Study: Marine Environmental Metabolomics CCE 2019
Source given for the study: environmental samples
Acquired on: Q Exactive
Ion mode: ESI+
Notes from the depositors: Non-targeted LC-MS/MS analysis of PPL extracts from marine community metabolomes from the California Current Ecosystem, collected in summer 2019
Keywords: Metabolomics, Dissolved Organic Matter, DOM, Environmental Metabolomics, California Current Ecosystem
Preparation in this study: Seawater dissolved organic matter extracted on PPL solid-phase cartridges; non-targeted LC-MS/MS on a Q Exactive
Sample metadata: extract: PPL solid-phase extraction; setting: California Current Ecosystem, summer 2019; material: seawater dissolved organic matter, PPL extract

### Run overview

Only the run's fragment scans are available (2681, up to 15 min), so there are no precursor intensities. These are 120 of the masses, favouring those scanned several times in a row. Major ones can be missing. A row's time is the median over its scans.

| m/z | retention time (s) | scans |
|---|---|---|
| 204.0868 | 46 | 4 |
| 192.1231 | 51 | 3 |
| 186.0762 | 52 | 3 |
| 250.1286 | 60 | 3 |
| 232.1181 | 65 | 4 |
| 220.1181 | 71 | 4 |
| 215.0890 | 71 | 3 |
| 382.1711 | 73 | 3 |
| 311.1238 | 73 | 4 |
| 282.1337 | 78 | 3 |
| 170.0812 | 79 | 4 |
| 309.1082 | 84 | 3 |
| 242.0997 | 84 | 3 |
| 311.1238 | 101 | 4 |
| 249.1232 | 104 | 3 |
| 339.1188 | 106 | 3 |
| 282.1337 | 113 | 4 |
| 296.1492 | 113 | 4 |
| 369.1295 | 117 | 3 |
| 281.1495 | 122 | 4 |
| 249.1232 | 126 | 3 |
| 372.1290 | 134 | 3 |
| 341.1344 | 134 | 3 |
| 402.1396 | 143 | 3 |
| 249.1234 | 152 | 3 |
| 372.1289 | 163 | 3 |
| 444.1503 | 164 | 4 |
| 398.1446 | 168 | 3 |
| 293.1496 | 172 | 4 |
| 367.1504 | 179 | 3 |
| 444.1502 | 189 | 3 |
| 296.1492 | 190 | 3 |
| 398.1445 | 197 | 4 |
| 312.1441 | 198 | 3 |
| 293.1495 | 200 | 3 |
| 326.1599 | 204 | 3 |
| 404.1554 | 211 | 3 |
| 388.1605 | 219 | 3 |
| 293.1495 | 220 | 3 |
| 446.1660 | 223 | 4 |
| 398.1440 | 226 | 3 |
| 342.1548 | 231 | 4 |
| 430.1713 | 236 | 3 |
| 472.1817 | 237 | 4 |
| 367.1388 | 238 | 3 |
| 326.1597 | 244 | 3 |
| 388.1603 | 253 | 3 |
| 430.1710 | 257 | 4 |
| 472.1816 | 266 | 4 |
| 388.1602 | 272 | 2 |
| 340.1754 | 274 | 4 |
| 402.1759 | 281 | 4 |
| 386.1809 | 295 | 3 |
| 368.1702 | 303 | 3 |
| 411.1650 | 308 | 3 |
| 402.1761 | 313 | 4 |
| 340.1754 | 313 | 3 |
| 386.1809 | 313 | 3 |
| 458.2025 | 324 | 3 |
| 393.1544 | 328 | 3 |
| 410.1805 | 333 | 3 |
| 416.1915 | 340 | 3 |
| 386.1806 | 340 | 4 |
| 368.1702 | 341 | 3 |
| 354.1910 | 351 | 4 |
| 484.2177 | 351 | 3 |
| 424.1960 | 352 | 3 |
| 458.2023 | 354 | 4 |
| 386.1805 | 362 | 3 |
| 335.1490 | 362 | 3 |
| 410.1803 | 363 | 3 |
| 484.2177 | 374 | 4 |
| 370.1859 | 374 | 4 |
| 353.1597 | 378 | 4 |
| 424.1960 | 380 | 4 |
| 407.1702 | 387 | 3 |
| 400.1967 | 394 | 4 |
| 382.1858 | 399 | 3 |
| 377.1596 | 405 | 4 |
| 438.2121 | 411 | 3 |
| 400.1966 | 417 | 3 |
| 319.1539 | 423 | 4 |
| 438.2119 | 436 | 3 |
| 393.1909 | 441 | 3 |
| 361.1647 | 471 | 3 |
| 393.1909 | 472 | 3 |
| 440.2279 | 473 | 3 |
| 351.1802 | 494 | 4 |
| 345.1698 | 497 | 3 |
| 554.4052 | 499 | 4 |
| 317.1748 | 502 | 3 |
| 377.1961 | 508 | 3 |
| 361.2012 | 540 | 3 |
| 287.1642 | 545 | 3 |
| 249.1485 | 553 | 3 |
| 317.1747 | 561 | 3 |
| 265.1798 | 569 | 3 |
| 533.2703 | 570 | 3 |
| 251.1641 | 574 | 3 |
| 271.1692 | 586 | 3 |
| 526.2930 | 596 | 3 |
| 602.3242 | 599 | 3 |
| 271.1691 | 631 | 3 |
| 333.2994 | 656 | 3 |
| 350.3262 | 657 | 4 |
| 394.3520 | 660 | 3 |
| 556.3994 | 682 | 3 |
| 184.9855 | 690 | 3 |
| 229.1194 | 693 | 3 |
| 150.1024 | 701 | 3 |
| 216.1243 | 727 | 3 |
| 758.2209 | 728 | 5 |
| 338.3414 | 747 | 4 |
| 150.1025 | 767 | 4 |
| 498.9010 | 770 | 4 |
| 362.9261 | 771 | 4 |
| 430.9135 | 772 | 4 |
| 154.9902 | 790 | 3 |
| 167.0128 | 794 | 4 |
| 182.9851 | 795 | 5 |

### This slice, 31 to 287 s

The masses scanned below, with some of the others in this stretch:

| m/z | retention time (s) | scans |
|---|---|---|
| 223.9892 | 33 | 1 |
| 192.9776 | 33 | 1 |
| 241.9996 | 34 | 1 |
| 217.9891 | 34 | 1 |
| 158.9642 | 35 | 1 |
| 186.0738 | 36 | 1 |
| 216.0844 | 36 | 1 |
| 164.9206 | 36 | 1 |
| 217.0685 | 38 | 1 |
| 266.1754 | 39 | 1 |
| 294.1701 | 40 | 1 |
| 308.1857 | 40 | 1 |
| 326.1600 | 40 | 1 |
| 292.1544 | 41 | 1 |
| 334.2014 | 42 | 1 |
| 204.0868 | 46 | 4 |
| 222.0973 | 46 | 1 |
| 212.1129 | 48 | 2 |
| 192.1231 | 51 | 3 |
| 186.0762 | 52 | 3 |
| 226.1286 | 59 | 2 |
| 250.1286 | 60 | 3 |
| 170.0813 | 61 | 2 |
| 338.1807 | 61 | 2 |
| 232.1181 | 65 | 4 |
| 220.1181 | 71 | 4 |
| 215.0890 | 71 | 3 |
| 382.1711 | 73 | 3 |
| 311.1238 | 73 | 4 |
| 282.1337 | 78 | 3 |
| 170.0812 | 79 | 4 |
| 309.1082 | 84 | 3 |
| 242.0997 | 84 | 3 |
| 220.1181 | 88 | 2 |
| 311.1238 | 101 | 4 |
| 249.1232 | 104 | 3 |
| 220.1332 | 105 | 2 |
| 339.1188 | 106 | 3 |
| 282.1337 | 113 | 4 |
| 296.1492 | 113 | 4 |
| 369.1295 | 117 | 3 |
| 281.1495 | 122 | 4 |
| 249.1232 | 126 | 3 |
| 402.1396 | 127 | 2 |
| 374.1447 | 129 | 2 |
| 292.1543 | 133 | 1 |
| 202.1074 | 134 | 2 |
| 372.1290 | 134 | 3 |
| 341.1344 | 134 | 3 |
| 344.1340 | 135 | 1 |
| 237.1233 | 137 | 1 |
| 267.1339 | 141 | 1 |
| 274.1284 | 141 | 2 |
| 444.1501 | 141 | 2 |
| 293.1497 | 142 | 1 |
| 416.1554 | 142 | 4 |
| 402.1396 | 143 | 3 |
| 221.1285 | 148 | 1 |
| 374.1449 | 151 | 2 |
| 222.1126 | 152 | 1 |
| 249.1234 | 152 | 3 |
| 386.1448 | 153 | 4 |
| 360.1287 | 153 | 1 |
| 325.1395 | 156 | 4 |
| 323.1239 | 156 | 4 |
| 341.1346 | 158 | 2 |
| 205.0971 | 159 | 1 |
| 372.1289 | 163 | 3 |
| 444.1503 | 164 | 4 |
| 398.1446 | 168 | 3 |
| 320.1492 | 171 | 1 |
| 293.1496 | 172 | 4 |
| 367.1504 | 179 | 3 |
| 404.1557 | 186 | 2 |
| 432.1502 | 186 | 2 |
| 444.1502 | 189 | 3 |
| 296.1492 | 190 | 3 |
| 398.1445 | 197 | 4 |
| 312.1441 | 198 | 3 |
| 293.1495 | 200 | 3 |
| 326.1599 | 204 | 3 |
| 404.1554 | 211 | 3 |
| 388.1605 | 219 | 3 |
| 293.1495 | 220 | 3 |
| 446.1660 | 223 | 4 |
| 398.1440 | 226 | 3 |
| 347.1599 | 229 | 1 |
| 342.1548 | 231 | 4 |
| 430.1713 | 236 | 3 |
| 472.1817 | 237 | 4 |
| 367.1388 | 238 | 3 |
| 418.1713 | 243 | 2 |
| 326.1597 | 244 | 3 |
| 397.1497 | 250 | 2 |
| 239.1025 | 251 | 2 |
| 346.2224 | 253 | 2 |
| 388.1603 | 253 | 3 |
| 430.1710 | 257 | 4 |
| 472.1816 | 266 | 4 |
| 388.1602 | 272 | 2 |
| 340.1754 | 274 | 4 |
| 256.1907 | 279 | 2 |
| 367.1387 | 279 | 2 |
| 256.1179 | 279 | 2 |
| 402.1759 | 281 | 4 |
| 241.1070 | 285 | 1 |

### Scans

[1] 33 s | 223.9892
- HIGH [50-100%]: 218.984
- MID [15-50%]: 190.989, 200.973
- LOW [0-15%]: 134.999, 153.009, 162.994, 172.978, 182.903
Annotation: Likely metal adduct ion.

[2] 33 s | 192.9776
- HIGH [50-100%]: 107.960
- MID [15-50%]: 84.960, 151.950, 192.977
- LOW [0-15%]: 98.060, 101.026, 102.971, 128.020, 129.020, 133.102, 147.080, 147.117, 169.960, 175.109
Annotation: Probably not a sample metabolite as such: calcium adduct ion, CaC3H4N3O3Na+.

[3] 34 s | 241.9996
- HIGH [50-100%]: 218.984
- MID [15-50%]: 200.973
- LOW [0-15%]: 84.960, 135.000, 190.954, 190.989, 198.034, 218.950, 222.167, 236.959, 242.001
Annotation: Likely inorganic or metal-containing ion.

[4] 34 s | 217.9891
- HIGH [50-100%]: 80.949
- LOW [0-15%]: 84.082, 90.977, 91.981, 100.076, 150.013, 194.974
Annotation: Likely inorganic or metal-containing ion.

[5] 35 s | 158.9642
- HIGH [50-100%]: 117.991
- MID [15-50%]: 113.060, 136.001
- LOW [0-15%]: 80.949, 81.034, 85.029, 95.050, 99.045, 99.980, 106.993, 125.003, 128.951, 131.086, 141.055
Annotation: Likely salt cluster ion. A better scan would help confirm this.

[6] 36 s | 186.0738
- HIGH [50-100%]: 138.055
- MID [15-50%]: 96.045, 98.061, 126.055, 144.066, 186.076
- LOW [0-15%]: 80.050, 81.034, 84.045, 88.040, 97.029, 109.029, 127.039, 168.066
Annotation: C6H13NNaO4+; most likely C6H13NO4 as [M+Na]+. No structure assigned. Another ion of the same compound would help confirm this.
Peak formulas, by exact mass:
81.034 C5H5O+
84.045 C4H6NO+
96.045 C5H6NO+
97.029 C5H5O2+
98.061 C5H8NO+
109.029 C6H5O2+
126.055 C6H8NO2+
127.039 C6H7O3+
144.066 C6H10NO3+
186.076 precursor

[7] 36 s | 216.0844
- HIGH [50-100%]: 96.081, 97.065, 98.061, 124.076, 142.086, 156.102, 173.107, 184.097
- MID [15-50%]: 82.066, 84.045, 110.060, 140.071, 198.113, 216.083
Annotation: Unknown.

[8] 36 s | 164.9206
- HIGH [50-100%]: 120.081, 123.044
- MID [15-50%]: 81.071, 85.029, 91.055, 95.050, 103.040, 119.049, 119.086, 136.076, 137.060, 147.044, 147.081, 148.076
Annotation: Not annotated.

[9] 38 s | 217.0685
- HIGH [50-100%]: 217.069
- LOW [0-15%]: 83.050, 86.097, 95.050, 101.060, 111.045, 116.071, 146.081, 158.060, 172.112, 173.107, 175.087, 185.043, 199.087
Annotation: Neutral losses: CH4O to 185.043. Low-mass fragments fit 101.060 C5H9O2+.

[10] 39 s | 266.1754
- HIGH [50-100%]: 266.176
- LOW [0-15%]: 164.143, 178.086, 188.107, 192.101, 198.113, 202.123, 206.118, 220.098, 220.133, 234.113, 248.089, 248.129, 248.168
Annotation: Composition C15H24NO3+; not identified further. A better scan would help confirm this.

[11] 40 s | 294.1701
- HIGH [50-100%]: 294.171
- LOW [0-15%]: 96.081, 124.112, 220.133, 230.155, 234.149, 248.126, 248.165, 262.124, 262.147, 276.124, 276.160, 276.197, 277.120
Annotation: Composition C16H24NO4+; not identified further. A better scan would help confirm this.
Peak formulas, by exact mass:
96.081 C6H10N+ (C10H14O4 lost)
124.112 C8H14N+ (C8H10O4 lost)
230.155 C15H20NO+ (CH2O2 + H2O lost)
234.149 C14H20NO2+ (C2H4O2 lost)
248.165 C15H22NO2+ (CH2O2 lost)
276.160 C16H22NO3+ (H2O lost)
294.171 precursor

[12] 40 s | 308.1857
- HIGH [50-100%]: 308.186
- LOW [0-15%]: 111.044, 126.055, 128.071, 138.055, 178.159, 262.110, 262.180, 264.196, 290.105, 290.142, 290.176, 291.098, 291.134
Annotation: Best ion formula, uncertain: C17H26NO4+. A better scan would help confirm this.
Peak formulas, by exact mass:
111.044 C6H7O2+ (C11H19NO2 lost)
126.055 C6H8NO2+ (C11H18O2 lost)
128.071 C6H10NO2+ (C11H16O2 lost)
138.055 C7H8NO2+ (C10H18O2 lost)
178.159 C12H20N+ (C5H6O4 lost)
262.180 C16H24NO2+ (CH2O2 lost)
264.196 C16H26NO2+ (CO2 lost)
290.176 C17H24NO3+ (H2O lost)
308.186 precursor

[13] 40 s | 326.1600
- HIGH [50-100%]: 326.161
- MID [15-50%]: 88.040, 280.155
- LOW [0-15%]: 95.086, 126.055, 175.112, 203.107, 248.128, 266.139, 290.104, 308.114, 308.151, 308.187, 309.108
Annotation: Best ion formula, uncertain: C16H24NO6+. A better scan would help confirm this.
Peak formulas, by exact mass:
88.040 C3H6NO2+
95.086 C7H11+
126.055 C6H8NO2+
175.112 C12H15O+ (C4H9NO5 lost)
203.107 C13H15O2+ (C3H9NO4 lost)
266.139 C14H20NO4+ (C2H4O2 lost)
280.155 C15H22NO4+ (CH2O2 lost)
308.151 C16H22NO5+ (H2O lost)
326.161 precursor

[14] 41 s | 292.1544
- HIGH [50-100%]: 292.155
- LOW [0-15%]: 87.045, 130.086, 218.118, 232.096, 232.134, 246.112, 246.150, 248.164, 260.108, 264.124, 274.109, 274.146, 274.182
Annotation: Composition C16H22NO4+; not identified further.
Peak formulas, by exact mass:
87.045 C4H7O2+
130.086 C6H12NO2+ (C10H10O2 lost)
218.118 C13H16NO2+ (C3H6O2 lost)
232.134 C14H18NO2+ (C2H4O2 lost)
246.150 C15H20NO2+ (CH2O2 lost)
248.164 C15H22NO2+ (CO2 lost)
264.124 C14H18NO4+ (C2H4 lost)
274.146 C16H20NO3+ (H2O lost)
292.155 precursor

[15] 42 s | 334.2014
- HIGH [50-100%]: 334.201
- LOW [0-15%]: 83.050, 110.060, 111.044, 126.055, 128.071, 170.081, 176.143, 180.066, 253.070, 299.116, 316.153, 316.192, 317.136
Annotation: Best ion formula, uncertain: C19H28NO4+. A better scan would help confirm this.
Peak formulas, by exact mass:
83.050 C5H7O+
110.060 C6H8NO+
111.044 C6H7O2+
126.055 C6H8NO2+
128.071 C6H10NO2+
170.081 C8H12NO3+ (C11H16O lost)
176.143 C12H18N+ (C7H10O4 lost)
180.066 C9H10NO3+ (C10H18O lost)
316.192 C19H26NO3+ (H2O lost)
334.201 precursor
Candidates for C19H27NO4 [M+H]+, with the chance of each:
Drotebanol, COc1ccc2c(c1OC)C13CCN(C)C(C2)C1(O)CCC(O)C3, p=0.22
not listed, p=0.78

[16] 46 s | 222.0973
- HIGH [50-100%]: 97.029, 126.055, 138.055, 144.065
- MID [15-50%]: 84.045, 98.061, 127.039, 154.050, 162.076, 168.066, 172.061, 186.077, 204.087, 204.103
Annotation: C8H16NO6+; most likely C8H15NO6 as [M+H]+. No structure assigned.
Peak formulas, by exact mass:
84.045 C4H6NO+ (C4H10O5 lost)
97.029 C5H5O2+
98.061 C5H8NO+ (C3H8O5 lost)
126.055 C6H8NO2+
127.039 C6H7O3+
138.055 C7H8NO2+
144.065 C6H10NO3+ (C2H6O3 lost)
154.050 C7H8NO3+
162.076 C6H12NO4+ (C2H4O2 lost)
168.066 C8H10NO3+ (3 H2O lost)
172.061 C7H10NO4+
186.077 C8H12NO4+ (2 H2O lost)
204.087 C8H14NO5+ (H2O lost)
Candidates for C8H15NO6 [M+H]+, with the chance of each:
N-Acetyl-D-Mannosamine, CC(=O)NC(C=O)C(O)C(O)C(O)CO, p=0.29
N-acetylglucosamine, CC(=O)NC1C(O)OC(CO)C(O)C1O, p=0.07
CC(=O)NC1C(O)C(O)OC(CO)C1O, p=0.05
not listed, p=0.59

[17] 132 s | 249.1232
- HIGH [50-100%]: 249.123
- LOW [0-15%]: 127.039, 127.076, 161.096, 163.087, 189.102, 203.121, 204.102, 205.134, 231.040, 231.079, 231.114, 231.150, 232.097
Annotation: Composition C13H17N2O3+; not identified further.
Peak formulas, by exact mass:
127.039 C6H7O3+ (C7H10N2 lost)
127.076 C7H11O2+ (C6H6N2O lost)
161.096 C11H13O+ (C2H4N2O2 lost)
163.087 C9H11N2O+ (C4H6O2 lost)
189.102 C11H13N2O+ (C2H4O2 lost)
204.102 C12H14NO2+ (CH3NO lost)
205.134 C12H17N2O+ (CO2 lost)
231.114 C13H15N2O2+ (H2O lost)
249.123 precursor

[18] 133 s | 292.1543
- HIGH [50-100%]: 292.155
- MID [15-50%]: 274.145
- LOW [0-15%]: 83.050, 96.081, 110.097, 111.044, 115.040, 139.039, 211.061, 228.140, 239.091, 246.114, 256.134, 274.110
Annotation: C16H22NO4+; most likely C16H21NO4 as [M+H]+. No structure assigned.
Peak formulas, by exact mass:
83.050 C5H7O+
96.081 C6H10N+ (C10H12O4 lost)
110.097 C7H12N+ (C9H10O4 lost)
111.044 C6H7O2+ (C10H15NO2 lost)
115.040 C5H7O3+ (C11H15NO lost)
139.039 C7H7O3+ (C9H15NO lost)
228.140 C15H18NO+ (CH2O2 + H2O lost)
246.114 C14H16NO3+ (C2H6O lost)
256.134 C16H18NO2+ (2 H2O lost)
274.145 C16H20NO3+ (H2O lost)
292.155 precursor

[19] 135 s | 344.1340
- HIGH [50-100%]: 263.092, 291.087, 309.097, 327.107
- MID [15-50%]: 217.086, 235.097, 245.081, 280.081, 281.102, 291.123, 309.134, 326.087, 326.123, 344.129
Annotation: Composition C15H22NO8+; not identified further.
Peak formulas, by exact mass:
217.086 C13H13O3+
235.097 C13H15O4+ (C2H7NO4 lost)
245.081 C14H13O4+
263.092 C14H15O5+
280.081 C13H14NO6+
281.102 C14H17O6+ (CH5NO2 lost)
291.087 C15H15O6+ (2 H2O + NH3 lost)
309.097 C15H17O7+ (H2O + NH3 lost)
326.123 C15H20NO7+ (H2O lost)

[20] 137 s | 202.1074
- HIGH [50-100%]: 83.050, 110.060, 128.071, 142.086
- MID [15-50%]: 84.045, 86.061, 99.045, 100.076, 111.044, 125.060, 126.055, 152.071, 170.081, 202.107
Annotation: Composition C9H16NO4+; not identified further.
Peak formulas, by exact mass:
83.050 C5H7O+ (C4H9NO3 lost)
84.045 C4H6NO+ (C5H10O3 lost)
86.061 C4H8NO+ (C5H8O3 lost)
99.045 C5H7O2+ (C4H9NO2 lost)
100.076 C5H10NO+ (C4H6O3 lost)
110.060 C6H8NO+ (C3H8O3 lost)
111.044 C6H7O2+ (C3H9NO2 lost)
125.060 C7H9O2+ (C2H7NO2 lost)
126.055 C6H8NO2+ (C3H8O2 lost)
128.071 C6H10NO2+ (C3H6O2 lost)
142.086 C7H12NO2+ (C2H4O2 lost)
152.071 C8H10NO2+
170.081 C8H12NO3+ (CH4O lost)
202.107 precursor

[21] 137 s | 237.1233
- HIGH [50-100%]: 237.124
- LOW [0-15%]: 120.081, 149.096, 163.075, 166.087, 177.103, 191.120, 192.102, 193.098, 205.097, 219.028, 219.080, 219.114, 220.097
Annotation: Composition C12H17N2O3+; not identified further.
Peak formulas, by exact mass:
120.081 C8H10N+ (C4H7NO3 lost)
149.096 C10H13O+ (C2H4N2O2 lost)
163.075 C10H11O2+ (C2H6N2O lost)
166.087 C9H12NO2+ (C3H5NO lost)
177.103 C10H13N2O+ (C2H4O2 lost)
192.102 C11H14NO2+ (CH3NO lost)
193.098 C10H13N2O2+ (C2H4O lost)
205.097 C11H13N2O2+ (CH4O lost)
219.114 C12H15N2O2+ (H2O lost)
220.097 C12H14NO3+ (NH3 lost)
237.124 precursor

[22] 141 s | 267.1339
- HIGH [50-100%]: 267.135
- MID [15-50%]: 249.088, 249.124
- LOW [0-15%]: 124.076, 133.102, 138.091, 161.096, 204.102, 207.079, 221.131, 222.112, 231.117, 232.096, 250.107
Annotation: Composition C13H19N2O4+; not identified further.
Peak formulas, by exact mass:
124.076 C7H10NO+ (C6H9NO3 lost)
138.091 C8H12NO+ (C5H7NO3 lost)
161.096 C11H13O+ (C2H6N2O3 lost)
204.102 C12H14NO2+ (CH5NO2 lost)
249.124 C13H17N2O3+ (H2O lost)
267.135 precursor

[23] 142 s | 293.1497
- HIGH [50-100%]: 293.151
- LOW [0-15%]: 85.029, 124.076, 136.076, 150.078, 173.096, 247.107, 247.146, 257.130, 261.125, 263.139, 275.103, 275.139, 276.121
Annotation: Composition C15H21N2O4+; not identified further.
Peak formulas, by exact mass:
85.029 C4H5O2+
124.076 C7H10NO+ (C8H11NO3 lost)
136.076 C8H10NO+ (C7H11NO3 lost)
257.130 C15H17N2O2+ (2 H2O lost)
261.125 C14H17N2O3+ (CH4O lost)
263.139 C14H19N2O3+ (CH2O lost)
275.139 C15H19N2O3+ (H2O lost)
293.151 precursor

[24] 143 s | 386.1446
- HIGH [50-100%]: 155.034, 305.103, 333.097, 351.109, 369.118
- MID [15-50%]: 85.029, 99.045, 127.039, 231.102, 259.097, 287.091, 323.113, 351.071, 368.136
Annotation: Composition C17H24NO9+; not identified further.
Peak formulas, by exact mass:
85.029 C4H5O2+
99.045 C5H7O2+
127.039 C6H7O3+
155.034 C7H7O4+
231.102 C14H15O3+ (C3H9NO6 lost)
259.097 C15H15O4+
287.091 C16H15O5+
305.103 C16H17O6+
323.113 C16H19O7+ (CH5NO2 lost)
333.097 C17H17O7+ (2 H2O + NH3 lost)
351.109 C17H19O8+ (H2O + NH3 lost)
368.136 C17H22NO8+ (H2O lost)
369.118 C17H21O9+ (NH3 lost)

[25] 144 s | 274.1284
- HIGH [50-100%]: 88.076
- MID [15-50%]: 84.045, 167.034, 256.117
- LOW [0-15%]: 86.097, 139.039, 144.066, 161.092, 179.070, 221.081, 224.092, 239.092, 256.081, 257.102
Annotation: Composition C12H20NO6+; not identified further.
Peak formulas, by exact mass:
84.045 C4H6NO+ (C8H14O5 lost)
86.097 C5H12N+ (C7H8O6 lost)
88.076 C4H10NO+ (C8H10O5 lost)
139.039 C7H7O3+ (C5H13NO3 lost)
144.066 C6H10NO3+ (C6H10O3 lost)
179.070 C10H11O3+
221.081 C12H13O4+ (2 H2O + NH3 lost)
224.092 C11H14NO4+
239.092 C12H15O5+ (H2O + NH3 lost)
257.102 C12H17O6+ (NH3 lost)

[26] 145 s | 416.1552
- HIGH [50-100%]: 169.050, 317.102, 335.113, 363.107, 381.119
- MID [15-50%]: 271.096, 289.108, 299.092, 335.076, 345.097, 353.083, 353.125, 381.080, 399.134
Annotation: C18H26NO10+; most likely C18H22O10 as [M+NH4]+. No structure assigned.
Peak formulas, by exact mass:
169.050 C8H9O4+
271.096 C16H15O4+
289.108 C16H17O5+
299.092 C17H15O5+
317.102 C17H17O6+
335.113 C17H19O7+
345.097 C18H17O7+
353.125 C17H21O8+ (CH5NO2 lost)
363.107 C18H19O8+ (2 H2O + NH3 lost)
381.119 C18H21O9+ (H2O + NH3 lost)

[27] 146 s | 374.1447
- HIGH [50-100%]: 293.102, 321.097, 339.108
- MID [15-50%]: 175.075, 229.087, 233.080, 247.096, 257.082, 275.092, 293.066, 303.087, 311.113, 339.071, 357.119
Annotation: Composition C16H24NO9+; not identified further.
Peak formulas, by exact mass:
175.075 C11H11O2+ (C5H13NO7 lost)
229.087 C14H13O3+
247.096 C14H15O4+
257.082 C15H13O4+
275.092 C15H15O5+
293.066 C14H13O7+
293.102 C15H17O6+
303.087 C16H15O6+
311.113 C15H19O7+ (CH5NO2 lost)
321.097 C16H17O7+ (2 H2O + NH3 lost)
339.108 C16H19O8+ (H2O + NH3 lost)
357.119 C16H21O9+ (NH3 lost)

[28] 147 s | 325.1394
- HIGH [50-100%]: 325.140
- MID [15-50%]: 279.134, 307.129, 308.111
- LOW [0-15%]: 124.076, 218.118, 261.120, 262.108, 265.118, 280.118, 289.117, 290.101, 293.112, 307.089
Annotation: Composition C15H21N2O6+; not identified further.
Peak formulas, by exact mass:
124.076 C7H10NO+
218.118 C13H16NO2+ (C2H5NO4 lost)
262.108 C14H16NO4+ (CH5NO2 lost)
279.134 C14H19N2O4+ (CH2O2 lost)
307.129 C15H19N2O5+ (H2O lost)
325.140 precursor

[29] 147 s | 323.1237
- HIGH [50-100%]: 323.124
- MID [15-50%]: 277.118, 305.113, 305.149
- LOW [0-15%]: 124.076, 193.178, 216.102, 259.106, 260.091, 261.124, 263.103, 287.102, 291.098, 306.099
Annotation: Composition C15H19N2O6+; not identified further.
Peak formulas, by exact mass:
124.076 C7H10NO+ (C8H9NO5 lost)
216.102 C13H14NO2+ (C2H5NO4 lost)
259.106 C11H17NO6+•
261.124 C14H17N2O3+ (CH2O3 lost)
263.103 C13H15N2O4+ (C2H4O2 lost)
277.118 C14H17N2O4+ (CH2O2 lost)
291.098 C14H15N2O5+ (CH4O lost)
305.113 C15H17N2O5+ (H2O lost)
306.099 C15H16NO6+ (NH3 lost)
323.124 precursor

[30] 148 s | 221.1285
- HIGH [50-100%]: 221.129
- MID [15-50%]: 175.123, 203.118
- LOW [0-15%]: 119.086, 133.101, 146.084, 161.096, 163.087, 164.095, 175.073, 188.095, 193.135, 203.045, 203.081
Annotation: Composition C12H17N2O2+; not identified further.
Peak formulas, by exact mass:
146.084 C9H10N2+•
161.096 C11H13O+ (CH4N2O lost)
163.087 C9H11N2O+ (C3H6O lost)
175.123 C11H15N2+ (CH2O2 lost)
193.135 C11H17N2O+ (CO lost)
203.118 C12H15N2O+ (H2O lost)
221.129 precursor

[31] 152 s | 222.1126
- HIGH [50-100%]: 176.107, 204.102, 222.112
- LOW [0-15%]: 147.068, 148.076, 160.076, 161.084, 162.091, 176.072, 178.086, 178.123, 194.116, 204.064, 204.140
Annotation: C12H16NO3+; most likely C12H15NO3 as [M+H]+. No structure assigned.
Peak formulas, by exact mass:
147.068 C9H9NO+•
148.076 C9H10NO+ (C3H6O2 lost)
160.076 C10H10NO+ (C2H6O2 lost)
161.084 C10H11NO+•
176.107 C11H14NO+ (CH2O2 lost)
178.086 C10H12NO2+ (C2H4O lost)
204.102 C12H14NO2+ (H2O lost)
222.112 precursor

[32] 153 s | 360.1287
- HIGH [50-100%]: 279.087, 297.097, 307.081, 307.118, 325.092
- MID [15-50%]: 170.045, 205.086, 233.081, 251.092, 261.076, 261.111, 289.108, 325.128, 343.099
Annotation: Composition C15H22NO9+; not identified further.
Peak formulas, by exact mass:
170.045 C7H8NO4+ (C8H14O5 lost)
205.086 C12H13O3+ (C3H9NO6 lost)
251.092 C13H15O5+ (C2H7NO4 lost)
261.076 C14H13O5+
279.087 C14H15O6+
297.097 C14H17O7+ (CH5NO2 lost)
307.081 C15H15O7+ (2 H2O + NH3 lost)
325.092 C15H17O8+ (H2O + NH3 lost)

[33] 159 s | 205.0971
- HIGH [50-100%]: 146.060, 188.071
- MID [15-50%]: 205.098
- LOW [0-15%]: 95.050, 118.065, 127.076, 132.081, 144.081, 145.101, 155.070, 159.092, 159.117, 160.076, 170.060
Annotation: Level 3: C11H12N2O2 | [M+H]+ | Tryptophan or isomer | NC(Cc1c[nH]c2ccccc12)C(=O)O The isomer O=C(O)CNCc1c[nH]c2ccccc12 fits about as well.
Peak formulas, by exact mass:
118.065 C8H8N+ (C3H5NO2 lost)
132.081 C9H10N+ (C2H3NO2 lost)
144.081 C10H10N+ (CH3NO2 lost)
146.060 C9H8NO+ (C2H5NO lost)
159.092 C10H11N2+ (CH2O2 lost)
160.076 C10H10NO+ (CH3NO lost)
170.060 C11H8NO+ (H2O + NH3 lost)
188.071 C11H10NO2+ (NH3 lost)
205.098 precursor

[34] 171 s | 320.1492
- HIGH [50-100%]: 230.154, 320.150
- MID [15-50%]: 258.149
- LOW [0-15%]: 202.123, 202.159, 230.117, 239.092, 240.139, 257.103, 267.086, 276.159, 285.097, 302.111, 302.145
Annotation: C17H22NO5+; most likely C17H21NO5 as [M+H]+. No structure assigned.
Peak formulas, by exact mass:
202.123 C13H16NO+ (C4H6O4 lost)
202.159 C14H20N+ (C3H2O5 lost)
230.154 C15H20NO+ (C2H2O4 lost)
239.092 C12H15O5+ (C5H7N lost)
240.139 C16H18NO+ (CH4O4 lost)
258.149 C16H20NO2+ (CH2O3 lost)
276.159 C16H22NO3+ (CO2 lost)
320.150 precursor

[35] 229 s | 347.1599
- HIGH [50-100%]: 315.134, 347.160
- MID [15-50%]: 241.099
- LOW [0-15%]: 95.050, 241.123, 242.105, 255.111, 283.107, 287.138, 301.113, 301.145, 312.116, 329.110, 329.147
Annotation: C18H23N2O5+; most likely C18H22N2O5 as [M+H]+. No structure assigned.
Peak formulas, by exact mass:
241.099 C14H13N2O2+ (C4H10O3 lost)
315.134 C17H19N2O4+ (CH4O lost)
347.160 precursor

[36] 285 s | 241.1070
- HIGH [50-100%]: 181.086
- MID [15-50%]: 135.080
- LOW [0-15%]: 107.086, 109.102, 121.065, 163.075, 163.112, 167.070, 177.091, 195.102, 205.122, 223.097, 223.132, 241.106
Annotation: C12H17O5+; most likely C12H16O5 as [M+H]+. No structure assigned.
Peak formulas, by exact mass:
135.080 C9H11O+ (C3H6O4 lost)
163.075 C10H11O2+ (C2H6O3 lost)
181.086 C10H13O3+ (C2H4O2 lost)
195.102 C11H15O3+ (CH2O2 lost)
241.106 precursor

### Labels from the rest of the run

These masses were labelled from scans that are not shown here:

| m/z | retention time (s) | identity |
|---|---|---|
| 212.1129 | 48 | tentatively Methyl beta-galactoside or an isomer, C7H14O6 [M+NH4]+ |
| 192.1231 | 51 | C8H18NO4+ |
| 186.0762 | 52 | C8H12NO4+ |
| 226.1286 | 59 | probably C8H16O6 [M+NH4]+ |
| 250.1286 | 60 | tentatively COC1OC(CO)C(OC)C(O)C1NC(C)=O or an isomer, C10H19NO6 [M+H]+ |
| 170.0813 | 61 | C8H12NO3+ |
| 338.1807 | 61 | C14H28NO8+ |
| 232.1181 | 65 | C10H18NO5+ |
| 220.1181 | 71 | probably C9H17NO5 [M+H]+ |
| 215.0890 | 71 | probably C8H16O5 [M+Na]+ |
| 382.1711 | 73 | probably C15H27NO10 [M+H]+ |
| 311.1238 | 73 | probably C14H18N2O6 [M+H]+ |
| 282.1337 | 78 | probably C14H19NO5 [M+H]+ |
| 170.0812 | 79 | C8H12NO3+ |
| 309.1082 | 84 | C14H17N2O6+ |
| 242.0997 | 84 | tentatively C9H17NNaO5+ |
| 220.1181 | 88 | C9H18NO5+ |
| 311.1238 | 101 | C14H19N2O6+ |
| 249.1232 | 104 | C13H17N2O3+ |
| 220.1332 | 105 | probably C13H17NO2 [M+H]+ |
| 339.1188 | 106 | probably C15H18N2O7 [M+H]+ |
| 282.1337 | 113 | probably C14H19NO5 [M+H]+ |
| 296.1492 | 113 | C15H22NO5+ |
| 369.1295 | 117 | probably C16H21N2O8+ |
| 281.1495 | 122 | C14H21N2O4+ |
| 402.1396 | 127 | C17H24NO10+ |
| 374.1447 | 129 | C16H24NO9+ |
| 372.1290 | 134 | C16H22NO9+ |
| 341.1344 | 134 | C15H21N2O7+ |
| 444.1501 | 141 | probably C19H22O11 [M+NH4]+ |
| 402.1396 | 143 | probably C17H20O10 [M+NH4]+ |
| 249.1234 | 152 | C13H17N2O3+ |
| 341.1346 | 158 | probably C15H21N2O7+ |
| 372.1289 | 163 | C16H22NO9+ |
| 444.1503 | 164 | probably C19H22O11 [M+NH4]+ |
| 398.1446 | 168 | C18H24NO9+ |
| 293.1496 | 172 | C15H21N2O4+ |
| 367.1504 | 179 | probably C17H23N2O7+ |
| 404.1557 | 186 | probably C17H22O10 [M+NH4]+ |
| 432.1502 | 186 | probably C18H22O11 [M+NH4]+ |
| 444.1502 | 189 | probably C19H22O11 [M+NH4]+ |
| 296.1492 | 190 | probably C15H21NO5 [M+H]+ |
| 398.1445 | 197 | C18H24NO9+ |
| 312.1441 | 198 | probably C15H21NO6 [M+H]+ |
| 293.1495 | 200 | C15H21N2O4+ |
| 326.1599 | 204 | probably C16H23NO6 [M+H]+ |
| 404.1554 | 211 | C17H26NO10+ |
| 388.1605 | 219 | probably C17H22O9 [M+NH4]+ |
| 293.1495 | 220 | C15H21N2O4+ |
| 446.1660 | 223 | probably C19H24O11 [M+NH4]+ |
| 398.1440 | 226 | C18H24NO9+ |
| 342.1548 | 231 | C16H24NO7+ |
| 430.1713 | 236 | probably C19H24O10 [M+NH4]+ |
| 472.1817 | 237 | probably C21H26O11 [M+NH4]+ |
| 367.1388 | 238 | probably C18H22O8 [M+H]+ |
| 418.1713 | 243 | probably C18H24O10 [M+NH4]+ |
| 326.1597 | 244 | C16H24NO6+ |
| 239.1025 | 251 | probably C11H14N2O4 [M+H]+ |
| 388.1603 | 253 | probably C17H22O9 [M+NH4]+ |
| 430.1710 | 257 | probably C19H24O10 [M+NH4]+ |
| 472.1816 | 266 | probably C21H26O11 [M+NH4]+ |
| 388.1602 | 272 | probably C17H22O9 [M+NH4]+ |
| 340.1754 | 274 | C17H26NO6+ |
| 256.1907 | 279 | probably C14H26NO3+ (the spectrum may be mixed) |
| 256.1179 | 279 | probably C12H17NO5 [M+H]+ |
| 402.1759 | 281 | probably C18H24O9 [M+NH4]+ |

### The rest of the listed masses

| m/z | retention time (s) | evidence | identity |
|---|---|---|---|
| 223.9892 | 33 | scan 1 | probably a metal adduct ion |
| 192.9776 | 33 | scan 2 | probably a calcium adduct ion |
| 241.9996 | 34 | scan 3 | probably an inorganic or metal-containing ion |
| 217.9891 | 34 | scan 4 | probably an inorganic or metal-containing ion |
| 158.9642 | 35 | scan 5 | probably a salt cluster ion |
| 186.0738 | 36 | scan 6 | probably C6H13NO4 [M+Na]+ |
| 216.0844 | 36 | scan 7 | unlabelled |
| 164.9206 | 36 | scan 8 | unlabelled |
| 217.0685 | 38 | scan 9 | unlabelled |
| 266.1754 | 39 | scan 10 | probably C15H24NO3+ |
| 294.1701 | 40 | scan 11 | probably C16H24NO4+ |
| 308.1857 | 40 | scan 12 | tentatively C17H26NO4+ |
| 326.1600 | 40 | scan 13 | tentatively C16H24NO6+ |
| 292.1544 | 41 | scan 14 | C16H22NO4+ |
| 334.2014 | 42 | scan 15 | tentatively C19H28NO4+ |
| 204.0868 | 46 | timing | probably [M+H-H2O]+ of the molecule that gives 222.0973 (C8H15NO6) |
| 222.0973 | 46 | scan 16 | probably C8H15NO6 [M+H]+ |
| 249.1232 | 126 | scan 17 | C13H17N2O3+ |
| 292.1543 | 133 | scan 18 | probably C16H21NO4 [M+H]+ |
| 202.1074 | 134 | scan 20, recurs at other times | C9H16NO4+ (perhaps background, or a peak's tail) |
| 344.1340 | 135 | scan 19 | C15H22NO8+ |
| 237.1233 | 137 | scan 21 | C12H17N2O3+ |
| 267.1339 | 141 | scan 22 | C13H19N2O4+ |
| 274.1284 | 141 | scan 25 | C12H20NO6+ |
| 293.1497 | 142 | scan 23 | C15H21N2O4+ |
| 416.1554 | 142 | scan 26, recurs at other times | probably C18H22O10 [M+NH4]+ (perhaps background, or a peak's tail) |
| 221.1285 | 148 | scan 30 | C12H17N2O2+ |
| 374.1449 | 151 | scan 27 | C16H24NO9+ |
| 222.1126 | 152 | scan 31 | probably C12H15NO3 [M+H]+ |
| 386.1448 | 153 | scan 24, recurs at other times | C17H24NO9+ (perhaps background, or a peak's tail) |
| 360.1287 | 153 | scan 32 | C15H22NO9+ |
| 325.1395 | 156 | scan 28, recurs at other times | C15H21N2O6+ (perhaps background, or a peak's tail) |
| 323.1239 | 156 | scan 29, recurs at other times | C15H19N2O6+ (perhaps background, or a peak's tail) |
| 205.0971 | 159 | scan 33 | tentatively Tryptophan or an isomer, C11H12N2O2 [M+H]+ |
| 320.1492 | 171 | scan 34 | probably C17H21NO5 [M+H]+ |
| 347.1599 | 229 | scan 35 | probably C18H22N2O5 [M+H]+ |
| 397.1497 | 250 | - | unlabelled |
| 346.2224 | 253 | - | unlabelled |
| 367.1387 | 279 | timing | probably [M+H-H2O]+ of the molecule that gives 402.1759 (C18H24O9) |
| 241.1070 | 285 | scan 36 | probably C12H16O5 [M+H]+ |

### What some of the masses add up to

- At 46 s, 2 masses probably come from one molecule, C8H15NO6: 222.0973 [M+H]+ and 204.0868 [M+H-H2O]+.
- At 281 s, 2 masses probably come from one molecule, C18H24O9: 402.1759 [M+NH4]+ and 367.1387 [M+H-H2O]+.